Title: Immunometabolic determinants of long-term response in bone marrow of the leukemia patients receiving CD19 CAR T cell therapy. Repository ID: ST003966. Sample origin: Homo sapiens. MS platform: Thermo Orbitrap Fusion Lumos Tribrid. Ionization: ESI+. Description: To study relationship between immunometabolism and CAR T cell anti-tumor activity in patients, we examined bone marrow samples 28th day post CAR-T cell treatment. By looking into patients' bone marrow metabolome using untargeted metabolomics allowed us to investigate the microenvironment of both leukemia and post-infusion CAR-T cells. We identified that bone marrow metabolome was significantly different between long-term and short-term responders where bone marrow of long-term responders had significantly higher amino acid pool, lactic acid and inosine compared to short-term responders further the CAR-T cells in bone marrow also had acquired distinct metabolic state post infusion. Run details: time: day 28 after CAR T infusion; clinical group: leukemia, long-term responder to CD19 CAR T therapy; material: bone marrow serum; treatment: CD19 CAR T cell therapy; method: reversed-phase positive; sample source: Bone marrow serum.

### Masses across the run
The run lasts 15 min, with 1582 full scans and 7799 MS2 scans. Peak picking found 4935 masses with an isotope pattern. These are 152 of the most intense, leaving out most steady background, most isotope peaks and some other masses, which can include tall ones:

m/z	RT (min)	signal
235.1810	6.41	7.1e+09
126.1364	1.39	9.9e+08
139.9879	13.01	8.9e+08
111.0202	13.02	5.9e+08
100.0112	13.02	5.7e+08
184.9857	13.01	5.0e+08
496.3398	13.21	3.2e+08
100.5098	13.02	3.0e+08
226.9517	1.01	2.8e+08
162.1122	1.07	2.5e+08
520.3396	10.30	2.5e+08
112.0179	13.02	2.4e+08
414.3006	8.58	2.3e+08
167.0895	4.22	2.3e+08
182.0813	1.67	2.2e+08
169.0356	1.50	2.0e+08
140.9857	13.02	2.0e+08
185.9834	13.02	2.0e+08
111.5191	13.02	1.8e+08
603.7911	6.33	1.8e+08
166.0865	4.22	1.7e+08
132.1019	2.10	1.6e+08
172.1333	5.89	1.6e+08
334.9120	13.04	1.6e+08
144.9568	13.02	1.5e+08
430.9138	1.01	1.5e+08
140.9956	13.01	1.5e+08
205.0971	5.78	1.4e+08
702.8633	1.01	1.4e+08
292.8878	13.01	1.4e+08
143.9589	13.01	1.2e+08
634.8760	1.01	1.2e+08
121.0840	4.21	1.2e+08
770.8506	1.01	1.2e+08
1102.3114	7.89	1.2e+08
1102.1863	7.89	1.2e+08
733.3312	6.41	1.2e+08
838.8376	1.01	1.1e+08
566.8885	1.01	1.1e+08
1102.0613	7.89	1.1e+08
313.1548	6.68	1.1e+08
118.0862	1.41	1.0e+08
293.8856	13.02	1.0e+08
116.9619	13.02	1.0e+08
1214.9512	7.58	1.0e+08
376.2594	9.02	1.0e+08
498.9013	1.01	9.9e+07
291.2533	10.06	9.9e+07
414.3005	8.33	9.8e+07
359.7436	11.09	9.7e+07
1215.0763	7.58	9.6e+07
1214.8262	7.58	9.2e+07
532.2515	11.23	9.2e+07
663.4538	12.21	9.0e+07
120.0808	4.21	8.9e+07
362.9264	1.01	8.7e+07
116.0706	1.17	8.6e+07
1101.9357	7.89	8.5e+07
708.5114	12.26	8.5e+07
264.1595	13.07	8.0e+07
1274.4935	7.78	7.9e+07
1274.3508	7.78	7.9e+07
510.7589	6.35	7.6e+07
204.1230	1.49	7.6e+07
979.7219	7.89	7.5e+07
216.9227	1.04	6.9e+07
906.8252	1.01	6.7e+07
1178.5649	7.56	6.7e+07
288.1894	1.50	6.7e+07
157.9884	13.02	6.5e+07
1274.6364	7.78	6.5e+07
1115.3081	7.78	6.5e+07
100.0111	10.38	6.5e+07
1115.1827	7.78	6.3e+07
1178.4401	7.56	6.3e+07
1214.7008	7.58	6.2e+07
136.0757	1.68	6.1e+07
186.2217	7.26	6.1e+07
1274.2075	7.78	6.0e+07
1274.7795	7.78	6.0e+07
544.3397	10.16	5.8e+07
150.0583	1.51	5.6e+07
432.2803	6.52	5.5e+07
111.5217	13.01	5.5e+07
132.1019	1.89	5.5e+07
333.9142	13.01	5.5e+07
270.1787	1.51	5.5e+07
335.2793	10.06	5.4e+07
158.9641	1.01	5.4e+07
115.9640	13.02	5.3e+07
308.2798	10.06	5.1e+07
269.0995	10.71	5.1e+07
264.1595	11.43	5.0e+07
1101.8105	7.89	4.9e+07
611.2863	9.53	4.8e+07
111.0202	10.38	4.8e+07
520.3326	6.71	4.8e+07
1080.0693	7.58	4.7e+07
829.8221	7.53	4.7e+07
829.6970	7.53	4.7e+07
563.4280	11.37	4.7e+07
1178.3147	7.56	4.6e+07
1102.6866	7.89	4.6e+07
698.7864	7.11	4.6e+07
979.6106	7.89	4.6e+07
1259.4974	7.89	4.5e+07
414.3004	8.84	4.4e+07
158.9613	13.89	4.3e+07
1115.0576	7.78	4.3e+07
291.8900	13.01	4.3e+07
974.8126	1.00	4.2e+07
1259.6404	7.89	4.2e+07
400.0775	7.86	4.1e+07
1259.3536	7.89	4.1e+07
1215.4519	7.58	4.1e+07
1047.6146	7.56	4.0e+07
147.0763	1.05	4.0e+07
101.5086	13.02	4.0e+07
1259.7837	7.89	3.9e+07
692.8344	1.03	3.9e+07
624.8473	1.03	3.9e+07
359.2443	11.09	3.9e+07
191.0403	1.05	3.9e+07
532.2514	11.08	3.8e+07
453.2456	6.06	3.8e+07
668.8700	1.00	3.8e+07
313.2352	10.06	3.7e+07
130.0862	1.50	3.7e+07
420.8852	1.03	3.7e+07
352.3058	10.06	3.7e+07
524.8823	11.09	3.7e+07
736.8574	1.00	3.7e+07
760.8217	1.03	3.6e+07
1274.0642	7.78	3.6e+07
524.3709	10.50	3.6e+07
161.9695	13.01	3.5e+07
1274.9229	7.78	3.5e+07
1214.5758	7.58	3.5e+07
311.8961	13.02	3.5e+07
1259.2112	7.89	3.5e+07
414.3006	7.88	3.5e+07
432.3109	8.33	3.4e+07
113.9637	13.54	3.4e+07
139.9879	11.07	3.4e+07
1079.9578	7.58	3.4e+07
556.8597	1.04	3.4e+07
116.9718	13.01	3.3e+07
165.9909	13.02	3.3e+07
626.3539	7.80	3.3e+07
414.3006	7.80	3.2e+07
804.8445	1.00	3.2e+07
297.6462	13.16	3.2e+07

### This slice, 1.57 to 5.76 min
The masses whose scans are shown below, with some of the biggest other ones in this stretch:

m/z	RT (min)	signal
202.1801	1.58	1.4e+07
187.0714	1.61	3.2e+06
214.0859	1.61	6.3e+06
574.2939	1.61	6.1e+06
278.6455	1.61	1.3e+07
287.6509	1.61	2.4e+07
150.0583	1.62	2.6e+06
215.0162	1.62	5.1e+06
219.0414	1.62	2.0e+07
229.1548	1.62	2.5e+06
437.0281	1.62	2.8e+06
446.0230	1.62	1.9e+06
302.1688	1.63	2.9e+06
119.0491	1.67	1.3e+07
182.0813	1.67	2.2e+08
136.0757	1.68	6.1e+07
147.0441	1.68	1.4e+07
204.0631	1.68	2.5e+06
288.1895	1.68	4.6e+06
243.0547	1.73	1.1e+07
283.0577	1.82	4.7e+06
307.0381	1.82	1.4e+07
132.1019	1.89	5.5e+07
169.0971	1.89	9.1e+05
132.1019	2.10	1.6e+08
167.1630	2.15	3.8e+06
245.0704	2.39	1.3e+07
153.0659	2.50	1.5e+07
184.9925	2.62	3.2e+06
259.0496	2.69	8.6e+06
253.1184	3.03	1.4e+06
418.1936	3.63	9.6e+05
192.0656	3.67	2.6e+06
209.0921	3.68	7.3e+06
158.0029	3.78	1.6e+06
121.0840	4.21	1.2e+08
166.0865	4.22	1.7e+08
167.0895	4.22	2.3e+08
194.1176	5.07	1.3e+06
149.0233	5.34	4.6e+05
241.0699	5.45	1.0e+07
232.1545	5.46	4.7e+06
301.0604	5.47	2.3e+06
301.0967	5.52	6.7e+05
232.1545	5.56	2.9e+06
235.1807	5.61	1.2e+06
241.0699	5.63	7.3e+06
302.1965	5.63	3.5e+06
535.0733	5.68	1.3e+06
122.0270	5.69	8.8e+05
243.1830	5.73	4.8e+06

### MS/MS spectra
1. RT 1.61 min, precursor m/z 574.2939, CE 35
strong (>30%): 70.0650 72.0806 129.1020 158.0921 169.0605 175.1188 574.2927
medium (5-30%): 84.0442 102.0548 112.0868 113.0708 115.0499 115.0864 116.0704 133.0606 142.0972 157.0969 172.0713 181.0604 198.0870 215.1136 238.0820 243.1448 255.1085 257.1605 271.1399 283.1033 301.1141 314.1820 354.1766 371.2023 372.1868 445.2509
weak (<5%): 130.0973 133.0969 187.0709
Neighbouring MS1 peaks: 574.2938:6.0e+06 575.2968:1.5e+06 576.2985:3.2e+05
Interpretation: Likely formula C22H39N9O9 ([M+H]+, ion C22H40N9O9+).
Annotated peaks:
574.2927 precursor
445.2509 C17H33N8O6+
372.1868 C15H26N5O6+
354.1766 C15H24N5O5+
257.1605 C11H21N4O3+
243.1448 C10H19N4O3+
215.1136 C8H15N4O3+
198.0870 C8H12N3O3+
187.0709 C7H11N2O4+
181.0604 C8H9N2O3+
175.1188 C6H15N4O2+
172.0713 C6H10N3O3+
169.0605 C7H9N2O3+
158.0921 C6H12N3O2+
157.0969 C7H13N2O2+
142.0972 C6H12N3O+
133.0969 C5H13N2O2+
133.0606 C4H9N2O3+
130.0973 C5H12N3O+
129.1020 C6H13N2O+
116.0704 C5H10NO2+
115.0864 C5H11N2O+
115.0499 C4H7N2O2+
113.0708 C5H9N2O+
112.0868 C5H10N3+
102.0548 C4H8NO2+
84.0442 C4H6NO+
72.0806 C4H10N+
70.0650 C4H8N+

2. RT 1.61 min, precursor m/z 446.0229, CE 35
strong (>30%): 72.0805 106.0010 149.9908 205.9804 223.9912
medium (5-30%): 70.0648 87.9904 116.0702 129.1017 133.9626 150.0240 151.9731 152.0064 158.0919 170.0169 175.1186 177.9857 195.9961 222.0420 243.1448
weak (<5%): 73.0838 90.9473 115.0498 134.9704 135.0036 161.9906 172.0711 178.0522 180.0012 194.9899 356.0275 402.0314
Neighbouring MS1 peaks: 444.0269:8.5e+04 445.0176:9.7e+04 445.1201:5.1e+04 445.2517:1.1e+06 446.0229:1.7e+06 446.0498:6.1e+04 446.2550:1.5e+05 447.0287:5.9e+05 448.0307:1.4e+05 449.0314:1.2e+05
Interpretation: Small ions: 158.0919 C6H12N3O2+, 129.1017 C6H13N2O+, 116.0702 C5H10NO2+, 72.0805 C4H10N+, 70.0648 C4H8N+. No formula scored well. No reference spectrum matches.

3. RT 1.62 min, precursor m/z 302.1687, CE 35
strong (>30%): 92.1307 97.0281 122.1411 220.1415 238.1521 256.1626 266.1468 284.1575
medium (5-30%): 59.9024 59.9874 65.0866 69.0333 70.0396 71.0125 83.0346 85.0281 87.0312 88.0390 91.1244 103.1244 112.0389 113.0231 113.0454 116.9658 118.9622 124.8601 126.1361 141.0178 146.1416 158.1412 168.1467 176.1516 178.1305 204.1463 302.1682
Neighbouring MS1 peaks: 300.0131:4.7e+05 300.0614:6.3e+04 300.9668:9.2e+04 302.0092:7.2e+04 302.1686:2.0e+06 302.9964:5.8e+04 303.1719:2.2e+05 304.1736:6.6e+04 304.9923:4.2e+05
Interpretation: Precursor loses H2O to 284.1575, 2 H2O to 266.1468, CH2O2 to 256.1626, CH2O2 + H2O to 238.1521. Small ions: 141.0178 C6H5O4+, 112.0389 C5H6NO2+, 97.0281 C5H5O2+, 88.0390 C3H6NO2+, 85.0281 C4H5O2+, 71.0125 C3H3O2+, 70.0396 C2H4N3+, 69.0333 C4H5O+. No formula scored well. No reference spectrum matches.

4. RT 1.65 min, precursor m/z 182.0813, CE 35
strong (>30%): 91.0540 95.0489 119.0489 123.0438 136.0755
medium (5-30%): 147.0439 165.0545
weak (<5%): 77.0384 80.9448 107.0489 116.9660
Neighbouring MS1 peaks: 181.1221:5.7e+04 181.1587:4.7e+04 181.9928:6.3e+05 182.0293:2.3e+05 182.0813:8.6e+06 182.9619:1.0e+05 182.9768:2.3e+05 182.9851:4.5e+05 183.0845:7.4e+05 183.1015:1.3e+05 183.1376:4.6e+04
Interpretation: [M+H]+ of Tyrosine (C9H11NO3); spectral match. NC(Cc1ccc(O)cc1)C(=O)O No standard was run, so an isomer is possible.
Annotated peaks:
165.0545 C9H9O3+ (NH3 lost)
147.0439 C9H7O2+ (H2O + NH3 lost)
136.0755 C8H10NO+ tyrosine immonium
123.0438 C7H7O2+ (C2H5NO lost)
119.0489 C8H7O+ (CH5NO2 lost)
107.0489 C7H7O+ hydroxybenzyl
95.0489 C6H7O+ from *c1ccc(O)cc1
91.0540 C7H7+ benzyl/tropylium
77.0384 C6H5+ phenyl

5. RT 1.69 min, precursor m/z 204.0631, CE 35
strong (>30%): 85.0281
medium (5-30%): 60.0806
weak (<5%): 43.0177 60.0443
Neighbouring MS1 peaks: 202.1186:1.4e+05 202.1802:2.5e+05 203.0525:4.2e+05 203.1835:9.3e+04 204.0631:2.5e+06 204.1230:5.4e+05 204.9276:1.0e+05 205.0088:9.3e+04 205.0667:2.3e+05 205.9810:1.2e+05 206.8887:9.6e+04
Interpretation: Appears at about the same time as scan 4, and the two masses fit one molecule, C9H11NO3, as [M+H]+ there and [M+Na]+ here. So this ion is probably C9H11NNaO3+.
Annotated peaks:
85.0281 C4H5O2+
43.0177 C2H3O+

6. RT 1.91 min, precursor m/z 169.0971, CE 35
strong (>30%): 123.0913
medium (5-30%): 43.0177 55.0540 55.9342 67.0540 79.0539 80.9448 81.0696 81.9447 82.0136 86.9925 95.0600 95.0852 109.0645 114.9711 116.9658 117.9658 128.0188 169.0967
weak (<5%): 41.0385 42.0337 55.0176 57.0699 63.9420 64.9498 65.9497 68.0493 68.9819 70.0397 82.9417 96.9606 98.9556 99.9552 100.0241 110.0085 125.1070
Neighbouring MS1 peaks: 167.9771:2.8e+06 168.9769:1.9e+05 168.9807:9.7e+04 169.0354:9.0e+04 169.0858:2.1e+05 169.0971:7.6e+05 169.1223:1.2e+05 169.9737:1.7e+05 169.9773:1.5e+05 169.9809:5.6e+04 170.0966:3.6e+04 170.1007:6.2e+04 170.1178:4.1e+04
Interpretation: Likely formula C8H12N2O2 ([M+H]+, ion C8H13N2O2+).
Annotated peaks:
169.0967 precursor
123.0913 C7H11N2+ (CH2O2 lost)
109.0645 C7H9O+ (CH4N2O lost)
95.0852 C7H11+ (CH2N2O2 lost)
95.0600 C5H7N2+ (C3H6O2 lost)
81.0696 C6H9+ (C2H4N2O2 lost)
79.0539 C6H7+ (C2H6N2O2 lost)
67.0540 C5H7+
55.0540 C4H7+
43.0177 C2H3O+

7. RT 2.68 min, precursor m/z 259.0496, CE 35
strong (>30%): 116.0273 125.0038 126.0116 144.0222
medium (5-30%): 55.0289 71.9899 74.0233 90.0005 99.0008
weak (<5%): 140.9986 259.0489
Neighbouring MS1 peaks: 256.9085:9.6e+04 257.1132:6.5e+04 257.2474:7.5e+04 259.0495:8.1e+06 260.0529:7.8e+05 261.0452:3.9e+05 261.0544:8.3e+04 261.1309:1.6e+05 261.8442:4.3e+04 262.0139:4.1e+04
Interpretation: Likely formula C8H10N4O4S ([M+H]+, ion C8H11N4O4S+).
Annotated peaks:
259.0489 precursor
144.0222 C4H6N3OS+
126.0116 C4H4N3S+
125.0038 C4H3N3S+•
116.0273 C3H6N3S+
99.0008 C3H3N2S+
90.0005 C2H4NOS+
74.0233 C2H4NO2+
71.9899 C2H2NS+
55.0289 C2H3N2+
Candidates for C8H10N4O4S [M+H]+, with the chance of each:
CON=C(C(=O)NCC(=O)O)c1csc(N)n1 (in silico): 20%
Nc1nc(C(C=O)=NOCC(N)C(=O)O)cs1: 4%
none of these: 76%

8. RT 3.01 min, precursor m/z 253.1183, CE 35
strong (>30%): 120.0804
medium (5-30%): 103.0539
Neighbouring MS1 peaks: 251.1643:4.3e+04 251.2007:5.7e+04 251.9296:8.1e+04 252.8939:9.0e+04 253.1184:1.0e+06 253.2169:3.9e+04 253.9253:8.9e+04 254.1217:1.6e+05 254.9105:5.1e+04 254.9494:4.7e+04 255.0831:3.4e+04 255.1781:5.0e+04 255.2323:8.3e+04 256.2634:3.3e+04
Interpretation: [M+H]+ of C12H16N2O4; a weak lead is H-Phe-Ser-OH, NC(Cc1ccccc1)C(=O)NC(CO)C(=O)O or something close to it.
Annotated peaks:
120.0804 C8H10N+
103.0539 C8H7+
Candidates for C12H16N2O4 [M+H]+, with the chance of each:
H-Phe-Ser-OH, NC(Cc1ccccc1)C(=O)NC(CO)C(=O)O: 45%
none of these: 55%

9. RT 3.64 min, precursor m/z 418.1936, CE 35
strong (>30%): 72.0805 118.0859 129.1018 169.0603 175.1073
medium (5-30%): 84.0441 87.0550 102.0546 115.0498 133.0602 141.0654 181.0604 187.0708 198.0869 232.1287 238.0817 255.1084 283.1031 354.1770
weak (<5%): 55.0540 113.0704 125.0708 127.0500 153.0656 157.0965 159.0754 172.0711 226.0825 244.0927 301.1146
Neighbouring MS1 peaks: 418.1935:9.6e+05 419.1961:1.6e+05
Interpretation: Likely formula C16H27N5O8 ([M+H]+, ion C16H28N5O8+).
Annotated peaks:
354.1770 C15H24N5O5+ (CH2O2 + H2O lost)
283.1031 C11H15N4O5+
255.1084 C10H15N4O4+
238.0817 C10H12N3O4+
232.1287 C9H18N3O4+
198.0869 C8H12N3O3+
187.0708 C7H11N2O4+
181.0604 C8H9N2O3+
175.1073 C7H15N2O3+
169.0603 C7H9N2O3+
153.0656 C7H9N2O2+
141.0654 C6H9N2O2+
133.0602 C4H9N2O3+
129.1018 C6H13N2O+
118.0859 C5H12NO2+
115.0498 C4H7N2O2+
113.0704 C5H9N2O+
102.0546 C4H8NO2+
87.0550 C3H7N2O+
84.0441 C4H6NO+
72.0805 C4H10N+
Candidates for C16H27N5O8 [M+H]+, with the chance of each:
CC(C)C(NC(=O)CNC(=O)CNC(=O)CNC(=O)C(N)CCC(=O)O)C(=O)O (in silico): 21%
none of these: 79%

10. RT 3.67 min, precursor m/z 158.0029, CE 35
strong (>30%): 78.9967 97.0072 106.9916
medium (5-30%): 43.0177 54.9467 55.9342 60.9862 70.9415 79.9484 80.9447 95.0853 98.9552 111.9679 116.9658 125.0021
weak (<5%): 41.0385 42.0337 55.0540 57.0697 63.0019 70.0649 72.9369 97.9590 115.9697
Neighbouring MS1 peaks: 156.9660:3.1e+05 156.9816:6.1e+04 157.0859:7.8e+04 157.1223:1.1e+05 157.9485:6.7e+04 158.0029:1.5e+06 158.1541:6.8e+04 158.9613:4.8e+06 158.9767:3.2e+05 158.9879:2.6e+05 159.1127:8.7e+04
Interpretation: Small ions: 43.0177 C2H3O+. No formula scored well. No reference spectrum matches.

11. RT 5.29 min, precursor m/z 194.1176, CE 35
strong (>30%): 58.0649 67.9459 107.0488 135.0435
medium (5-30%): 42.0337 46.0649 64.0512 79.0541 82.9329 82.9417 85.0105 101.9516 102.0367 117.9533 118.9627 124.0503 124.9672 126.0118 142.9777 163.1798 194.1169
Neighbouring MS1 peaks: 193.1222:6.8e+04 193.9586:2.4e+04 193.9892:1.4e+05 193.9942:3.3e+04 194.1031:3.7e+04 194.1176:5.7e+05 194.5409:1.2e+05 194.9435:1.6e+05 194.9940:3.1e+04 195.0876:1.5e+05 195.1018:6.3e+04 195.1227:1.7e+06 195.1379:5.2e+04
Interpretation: Precursor loses C3H9N to 135.0435. Small ions: 124.0503 C5H6N3O+, 107.0488 C7H7O+, 79.0541 C6H7+, 58.0649 C3H8N+, 46.0649 C2H8N+, 42.0337 C2H4N+. No formula scored well. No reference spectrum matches.

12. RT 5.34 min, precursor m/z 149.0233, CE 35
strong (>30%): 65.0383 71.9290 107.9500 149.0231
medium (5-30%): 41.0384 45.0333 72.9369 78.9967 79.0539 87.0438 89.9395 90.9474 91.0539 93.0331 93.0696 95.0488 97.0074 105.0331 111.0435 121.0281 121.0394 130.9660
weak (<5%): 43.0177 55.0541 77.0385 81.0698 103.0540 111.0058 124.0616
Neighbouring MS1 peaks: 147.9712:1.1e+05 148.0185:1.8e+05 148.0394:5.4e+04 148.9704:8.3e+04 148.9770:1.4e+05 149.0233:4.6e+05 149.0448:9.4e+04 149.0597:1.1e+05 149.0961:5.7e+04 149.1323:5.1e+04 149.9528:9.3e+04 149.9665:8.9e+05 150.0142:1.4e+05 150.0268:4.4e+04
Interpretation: Ion formula C8H5O3+; adduct and structure open. Some main peaks are unassigned, so the spectrum may be mixed. The spectrum may be mixed.

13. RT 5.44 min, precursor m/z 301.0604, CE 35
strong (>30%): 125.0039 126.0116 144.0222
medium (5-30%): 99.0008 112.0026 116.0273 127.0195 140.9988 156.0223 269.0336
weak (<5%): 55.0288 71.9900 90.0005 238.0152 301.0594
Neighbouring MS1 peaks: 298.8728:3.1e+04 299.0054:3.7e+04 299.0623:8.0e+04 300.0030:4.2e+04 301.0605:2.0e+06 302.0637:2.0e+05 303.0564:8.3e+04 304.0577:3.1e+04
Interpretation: Likely formula C10H12N4O5S ([M+H]+, ion C10H13N4O5S+).
Annotated peaks:
301.0594 precursor
269.0336 C9H9N4O4S+ (CH4O lost)
156.0223 C5H6N3OS+
144.0222 C4H6N3OS+
127.0195 C4H5N3S+•
126.0116 C4H4N3S+
125.0039 C4H3N3S+•
116.0273 C3H6N3S+
112.0026 C4H2NO3+
99.0008 C3H3N2S+
90.0005 C2H4NOS+

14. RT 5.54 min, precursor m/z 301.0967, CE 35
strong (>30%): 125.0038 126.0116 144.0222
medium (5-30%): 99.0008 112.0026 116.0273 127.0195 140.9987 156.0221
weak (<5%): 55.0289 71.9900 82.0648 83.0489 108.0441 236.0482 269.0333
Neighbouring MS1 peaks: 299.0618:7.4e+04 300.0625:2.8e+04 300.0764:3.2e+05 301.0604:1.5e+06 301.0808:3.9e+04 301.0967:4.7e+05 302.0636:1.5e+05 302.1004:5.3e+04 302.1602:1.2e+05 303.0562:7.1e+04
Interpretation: Small ions: 112.0026 C4H2NO3+. Candidate ion formulas, none certain: C11H17N4O4S+ 0.43. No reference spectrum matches. The spectrum may be mixed.

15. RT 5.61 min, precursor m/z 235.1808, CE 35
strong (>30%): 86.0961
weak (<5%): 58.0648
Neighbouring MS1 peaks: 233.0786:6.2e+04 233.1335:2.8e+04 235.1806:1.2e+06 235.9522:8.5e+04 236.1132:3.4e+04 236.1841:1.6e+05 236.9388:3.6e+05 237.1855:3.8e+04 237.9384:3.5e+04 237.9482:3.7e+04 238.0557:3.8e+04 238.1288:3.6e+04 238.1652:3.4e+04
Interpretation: Likely formula C14H22N2O ([M+H]+, ion C14H23N2O+).
Annotated peaks:
86.0961 C5H12N+
58.0648 C3H8N+

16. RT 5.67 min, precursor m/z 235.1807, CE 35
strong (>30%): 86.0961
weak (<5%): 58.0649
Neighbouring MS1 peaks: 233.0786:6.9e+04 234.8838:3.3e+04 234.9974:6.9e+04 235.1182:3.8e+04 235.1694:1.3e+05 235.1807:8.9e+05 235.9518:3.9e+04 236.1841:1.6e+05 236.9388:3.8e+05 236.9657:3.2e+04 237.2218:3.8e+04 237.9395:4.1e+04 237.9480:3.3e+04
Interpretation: Likely formula C14H22N2O ([M+H]+, ion C14H23N2O+).
Annotated peaks:
86.0961 C5H12N+

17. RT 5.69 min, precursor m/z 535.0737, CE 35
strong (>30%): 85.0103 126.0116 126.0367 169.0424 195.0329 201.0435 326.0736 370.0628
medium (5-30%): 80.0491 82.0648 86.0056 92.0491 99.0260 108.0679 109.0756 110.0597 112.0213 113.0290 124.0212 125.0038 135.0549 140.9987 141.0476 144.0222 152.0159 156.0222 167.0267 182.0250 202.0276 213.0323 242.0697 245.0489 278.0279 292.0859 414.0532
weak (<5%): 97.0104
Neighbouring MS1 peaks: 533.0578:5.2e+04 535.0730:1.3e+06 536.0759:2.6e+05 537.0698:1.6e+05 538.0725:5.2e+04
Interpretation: Small ions: 110.0597 C6H8NO+, 109.0756 C6H9N2+, 92.0491 C6H6N+, 82.0648 C5H8N+, 80.0491 C5H6N+. Candidate ion formulas, none certain: C25H19N4O6S2+ 0.19. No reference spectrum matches.

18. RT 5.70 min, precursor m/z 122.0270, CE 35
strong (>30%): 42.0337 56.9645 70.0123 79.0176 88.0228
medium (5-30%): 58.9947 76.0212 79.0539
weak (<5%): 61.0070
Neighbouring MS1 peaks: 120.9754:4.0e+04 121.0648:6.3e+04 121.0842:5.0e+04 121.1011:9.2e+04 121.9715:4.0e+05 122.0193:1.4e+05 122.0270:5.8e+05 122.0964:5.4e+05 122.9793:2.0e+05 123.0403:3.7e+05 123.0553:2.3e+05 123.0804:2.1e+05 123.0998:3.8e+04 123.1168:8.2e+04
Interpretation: Best ion formula, uncertain: C3H8NO2S+. May be an in-source fragment. Some main peaks are unassigned, so the spectrum may be mixed. The spectrum may be mixed.

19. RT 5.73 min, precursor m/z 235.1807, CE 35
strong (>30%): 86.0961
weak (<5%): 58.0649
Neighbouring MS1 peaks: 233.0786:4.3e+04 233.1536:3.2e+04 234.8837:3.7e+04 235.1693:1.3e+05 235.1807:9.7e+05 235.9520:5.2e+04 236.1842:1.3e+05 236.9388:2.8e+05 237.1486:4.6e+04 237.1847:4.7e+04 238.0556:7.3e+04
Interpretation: Likely formula C14H22N2O ([M+H]+, ion C14H23N2O+).
Annotated peaks:
86.0961 C5H12N+

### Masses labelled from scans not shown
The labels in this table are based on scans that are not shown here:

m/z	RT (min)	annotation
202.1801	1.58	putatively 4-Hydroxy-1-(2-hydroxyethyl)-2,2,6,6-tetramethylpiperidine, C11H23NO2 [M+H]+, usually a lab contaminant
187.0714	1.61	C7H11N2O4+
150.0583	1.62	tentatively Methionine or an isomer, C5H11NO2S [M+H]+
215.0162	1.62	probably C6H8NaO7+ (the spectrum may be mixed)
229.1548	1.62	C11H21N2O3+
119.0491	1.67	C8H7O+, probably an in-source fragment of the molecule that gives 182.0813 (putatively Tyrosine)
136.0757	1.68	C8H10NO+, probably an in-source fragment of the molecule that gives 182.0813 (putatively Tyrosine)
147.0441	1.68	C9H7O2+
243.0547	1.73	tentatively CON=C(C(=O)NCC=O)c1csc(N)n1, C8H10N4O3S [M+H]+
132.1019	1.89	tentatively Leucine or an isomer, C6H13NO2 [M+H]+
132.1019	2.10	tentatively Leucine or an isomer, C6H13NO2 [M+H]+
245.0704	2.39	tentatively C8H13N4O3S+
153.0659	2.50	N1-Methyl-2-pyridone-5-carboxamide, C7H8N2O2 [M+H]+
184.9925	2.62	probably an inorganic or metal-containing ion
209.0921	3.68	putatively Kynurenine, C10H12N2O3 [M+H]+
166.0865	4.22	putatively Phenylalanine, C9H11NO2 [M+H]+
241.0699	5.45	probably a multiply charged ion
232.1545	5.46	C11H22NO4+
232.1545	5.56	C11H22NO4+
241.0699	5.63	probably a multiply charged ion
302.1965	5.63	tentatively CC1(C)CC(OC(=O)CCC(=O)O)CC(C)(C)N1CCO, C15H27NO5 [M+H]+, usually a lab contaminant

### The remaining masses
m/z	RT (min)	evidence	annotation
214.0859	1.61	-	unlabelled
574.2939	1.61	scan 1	probably C22H39N9O9 [M+H]+
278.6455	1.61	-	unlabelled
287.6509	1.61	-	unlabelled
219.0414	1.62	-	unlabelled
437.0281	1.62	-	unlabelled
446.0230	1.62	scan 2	unlabelled
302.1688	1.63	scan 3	unlabelled
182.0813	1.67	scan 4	putatively Tyrosine, C9H11NO3 [M+H]+
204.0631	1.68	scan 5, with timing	probably [M+Na]+ of the molecule that gives 182.0813 (putatively Tyrosine)
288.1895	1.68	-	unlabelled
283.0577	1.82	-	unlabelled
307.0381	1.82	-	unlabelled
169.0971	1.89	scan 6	probably C8H12N2O2 [M+H]+
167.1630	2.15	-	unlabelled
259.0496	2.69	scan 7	probably C8H10N4O4S [M+H]+
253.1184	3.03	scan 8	tentatively H-Phe-Ser-OH or an isomer, C12H16N2O4 [M+H]+
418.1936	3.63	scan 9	probably C16H27N5O8 [M+H]+
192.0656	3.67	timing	probably [M+H-NH3]+ of the molecule that gives 209.0921 (putatively Kynurenine)
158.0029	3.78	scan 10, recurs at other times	unlabelled (perhaps background, or a peak's tail)
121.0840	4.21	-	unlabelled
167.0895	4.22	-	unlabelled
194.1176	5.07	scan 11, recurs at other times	unlabelled (perhaps background, or a peak's tail)
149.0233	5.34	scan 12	probably C8H5O3+ (the spectrum may be mixed)
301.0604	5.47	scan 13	probably C10H12N4O5S [M+H]+
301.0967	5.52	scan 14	unlabelled
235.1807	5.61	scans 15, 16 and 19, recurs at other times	probably C14H22N2O [M+H]+ (perhaps background, or a peak's tail)
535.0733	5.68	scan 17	unlabelled
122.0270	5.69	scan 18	tentatively C3H8NO2S+ (the spectrum may be mixed)
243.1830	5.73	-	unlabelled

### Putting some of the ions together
- At 1.67 min, 4 masses probably come from one molecule, putatively Tyrosine (C9H11NO3): 182.0813 [M+H]+, 204.0631 [M+Na]+, 119.0491 fragment and 136.0757 fragment.
- At 3.68 min, 2 masses probably come from one molecule, putatively Kynurenine (C10H12N2O3): 209.0921 [M+H]+ and 192.0656 [M+H-NH3]+.